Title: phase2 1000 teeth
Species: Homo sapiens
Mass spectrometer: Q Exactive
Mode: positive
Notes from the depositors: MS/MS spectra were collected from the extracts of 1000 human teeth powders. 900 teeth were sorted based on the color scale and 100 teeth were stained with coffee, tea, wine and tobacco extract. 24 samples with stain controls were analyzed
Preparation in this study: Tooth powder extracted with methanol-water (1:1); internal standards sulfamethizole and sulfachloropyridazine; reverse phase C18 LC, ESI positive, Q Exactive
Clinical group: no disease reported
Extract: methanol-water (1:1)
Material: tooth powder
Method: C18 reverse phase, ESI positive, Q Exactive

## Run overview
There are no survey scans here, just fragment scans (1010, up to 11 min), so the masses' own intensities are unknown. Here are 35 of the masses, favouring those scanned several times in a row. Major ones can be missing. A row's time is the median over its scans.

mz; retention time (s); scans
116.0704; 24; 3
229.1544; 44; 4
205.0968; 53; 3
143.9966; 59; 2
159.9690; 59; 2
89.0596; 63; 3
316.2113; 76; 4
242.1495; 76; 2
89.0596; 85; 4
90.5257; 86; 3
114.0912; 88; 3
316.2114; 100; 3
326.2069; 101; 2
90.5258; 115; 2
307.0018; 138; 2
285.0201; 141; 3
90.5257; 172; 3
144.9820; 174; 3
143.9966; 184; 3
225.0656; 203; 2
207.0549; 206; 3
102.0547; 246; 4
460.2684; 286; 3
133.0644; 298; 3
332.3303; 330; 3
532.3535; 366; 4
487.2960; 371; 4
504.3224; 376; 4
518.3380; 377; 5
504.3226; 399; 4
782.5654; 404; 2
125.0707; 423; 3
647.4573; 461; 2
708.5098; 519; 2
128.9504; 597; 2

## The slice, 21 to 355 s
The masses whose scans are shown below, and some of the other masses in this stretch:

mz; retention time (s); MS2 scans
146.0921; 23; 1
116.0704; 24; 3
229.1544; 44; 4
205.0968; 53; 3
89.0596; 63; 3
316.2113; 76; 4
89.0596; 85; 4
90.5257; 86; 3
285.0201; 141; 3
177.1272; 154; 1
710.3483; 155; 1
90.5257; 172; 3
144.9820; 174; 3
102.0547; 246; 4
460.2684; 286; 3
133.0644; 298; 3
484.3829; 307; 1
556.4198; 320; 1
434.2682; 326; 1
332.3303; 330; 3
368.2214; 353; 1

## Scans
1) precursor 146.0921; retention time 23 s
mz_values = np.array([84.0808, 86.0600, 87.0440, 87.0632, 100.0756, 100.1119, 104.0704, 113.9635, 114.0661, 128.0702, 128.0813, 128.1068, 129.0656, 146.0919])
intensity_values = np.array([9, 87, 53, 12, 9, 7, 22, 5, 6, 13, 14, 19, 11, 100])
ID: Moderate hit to 4-guanidinobutanoic acid, N=C(N)NCCCC(=O)O; C5H11N3O2 as [M+H]+. The formula is firmer than the structure.
Peak assignments: 86.0600 C4H8NO+ loss of CH4N2O | 87.0440 C4H7O2+ loss of CH5N3 | 104.0704 C4H10NO2+ loss of CH2N2 | 128.0813 C5H10N3O+ loss of H2O | 129.0656 C5H9N2O2+ loss of NH3 | 146.0919 precursor

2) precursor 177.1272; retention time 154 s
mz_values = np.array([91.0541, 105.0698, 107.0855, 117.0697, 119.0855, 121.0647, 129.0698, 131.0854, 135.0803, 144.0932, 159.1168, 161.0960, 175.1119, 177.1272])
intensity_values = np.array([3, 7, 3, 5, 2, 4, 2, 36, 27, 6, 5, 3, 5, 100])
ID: Ion C12H17O+, likely [M+H]+ of C12H16O; structure open.
Peak assignments: 91.0541 C7H7+ loss of C5H10O | 105.0698 C8H9+ loss of C4H8O | 107.0855 C8H11+ loss of C4H6O | 117.0697 C9H9+ loss of C3H8O | 119.0855 C9H11+ loss of C3H6O | 121.0647 C8H9O+ loss of C4H8 | 129.0698 C10H9+ | 131.0854 C10H11+ loss of C2H6O | 135.0803 C9H11O+ loss of C3H6 | 144.0932 C11H12+• | 159.1168 C12H15+ loss of H2O | 161.0960 C11H13O+ loss of CH4 | 177.1272 precursor

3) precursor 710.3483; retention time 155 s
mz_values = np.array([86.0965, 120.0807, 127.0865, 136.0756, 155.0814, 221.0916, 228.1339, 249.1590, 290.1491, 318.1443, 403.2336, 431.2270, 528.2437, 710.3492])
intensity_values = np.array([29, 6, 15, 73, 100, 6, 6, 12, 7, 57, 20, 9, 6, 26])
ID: Ion C35H48N7O9+, likely [M+H]+ of C35H47N7O9; structure open.
Peak assignments: 86.0965 C5H12N+ | 120.0807 C8H10N+ | 127.0865 C6H11N2O+ | 136.0756 C8H10NO+ | 155.0814 C7H11N2O2+ | 221.0916 C11H13N2O3+ | 228.1339 C10H18N3O3+ | 249.1590 C14H21N2O2+ | 290.1491 C15H20N3O3+ | 318.1443 C16H20N3O4+ | 528.2437 C26H34N5O7+ | 710.3492 precursor

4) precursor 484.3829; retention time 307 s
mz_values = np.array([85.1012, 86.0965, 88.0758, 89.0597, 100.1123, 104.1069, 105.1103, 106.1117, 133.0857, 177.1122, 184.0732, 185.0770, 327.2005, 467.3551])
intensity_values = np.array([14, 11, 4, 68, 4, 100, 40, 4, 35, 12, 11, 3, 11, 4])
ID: The ion is C24H54NO8+. Likely class: Organooxygen compounds.
Peak assignments: 85.1012 C6H13+ | 89.0597 C4H9O2+ | 133.0857 C6H13O3+ | 177.1122 C8H17O4+ | 327.2005 C14H31O8+

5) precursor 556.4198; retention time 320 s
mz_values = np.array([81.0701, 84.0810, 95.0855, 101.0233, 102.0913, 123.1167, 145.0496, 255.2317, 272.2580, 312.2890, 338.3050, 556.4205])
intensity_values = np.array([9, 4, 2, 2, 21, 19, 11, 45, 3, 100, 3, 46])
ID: Tentative composition C31H58NO7+.
Peak assignments: 81.0701 C6H9+ | 84.0810 C5H10N+ | 102.0913 C5H12NO+ | 123.1167 C9H15+ | 145.0496 C6H9O4+ | 255.2317 C16H31O2+ | 312.2890 C19H38NO2+ | 556.4205 precursor

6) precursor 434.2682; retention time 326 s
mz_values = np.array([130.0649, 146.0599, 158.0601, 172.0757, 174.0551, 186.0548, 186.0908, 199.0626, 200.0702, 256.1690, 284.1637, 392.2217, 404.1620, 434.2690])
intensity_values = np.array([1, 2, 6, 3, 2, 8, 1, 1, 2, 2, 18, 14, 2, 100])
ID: Tentative composition C28H36NO3+.
Peak assignments: 130.0649 C9H8N+ | 146.0599 C9H8NO+ | 158.0601 C10H8NO+ | 172.0757 C11H10NO+ | 174.0551 C10H8NO2+ | 186.0548 C11H8NO2+ | 186.0908 C12H12NO+ | 200.0702 C12H10NO2+ | 256.1690 C17H22NO+ | 284.1637 C18H22NO2+ | 392.2217 C25H30NO3+ loss of C3H6 | 434.2690 precursor

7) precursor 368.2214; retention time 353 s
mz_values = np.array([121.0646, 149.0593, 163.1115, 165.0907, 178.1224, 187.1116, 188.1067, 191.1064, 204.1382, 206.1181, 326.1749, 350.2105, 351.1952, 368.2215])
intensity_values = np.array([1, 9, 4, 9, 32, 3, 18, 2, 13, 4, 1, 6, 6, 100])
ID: The ion is C23H30NO3+.
Peak assignments: 121.0646 C8H9O+ | 149.0593 C9H9O2+ | 163.1115 C11H15O+ | 165.0907 C10H13O2+ | 178.1224 C11H16NO+ | 187.1116 C13H15O+ | 188.1067 C12H14NO+ | 191.1064 C12H15O2+ | 204.1382 C13H18NO+ | 206.1181 C12H16NO2+ | 350.2105 C23H28NO2+ loss of H2O | 351.1952 C23H27O3+ loss of NH3 | 368.2215 precursor

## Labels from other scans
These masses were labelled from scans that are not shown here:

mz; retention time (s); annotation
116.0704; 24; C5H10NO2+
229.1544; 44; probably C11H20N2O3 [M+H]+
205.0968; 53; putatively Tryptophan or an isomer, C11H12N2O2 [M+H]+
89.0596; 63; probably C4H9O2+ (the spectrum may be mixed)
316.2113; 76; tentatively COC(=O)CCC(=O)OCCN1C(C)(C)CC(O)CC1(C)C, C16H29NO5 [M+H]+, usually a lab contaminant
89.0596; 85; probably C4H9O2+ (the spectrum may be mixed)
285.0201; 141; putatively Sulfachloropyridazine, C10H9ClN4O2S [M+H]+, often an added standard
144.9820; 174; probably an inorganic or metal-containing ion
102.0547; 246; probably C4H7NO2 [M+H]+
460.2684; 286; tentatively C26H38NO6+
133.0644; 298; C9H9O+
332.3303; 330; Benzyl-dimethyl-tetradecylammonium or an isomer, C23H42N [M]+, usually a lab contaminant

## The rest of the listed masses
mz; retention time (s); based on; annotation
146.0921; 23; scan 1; tentatively 4-guanidinobutanoic acid or an isomer, C5H11N3O2 [M+H]+
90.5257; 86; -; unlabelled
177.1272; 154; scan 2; probably C12H16O [M+H]+
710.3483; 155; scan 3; probably C35H47N7O9 [M+H]+
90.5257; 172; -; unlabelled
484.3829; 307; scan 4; C24H54NO8+
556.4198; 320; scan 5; tentatively C31H58NO7+
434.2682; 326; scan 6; tentatively C28H36NO3+
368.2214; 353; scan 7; C23H30NO3+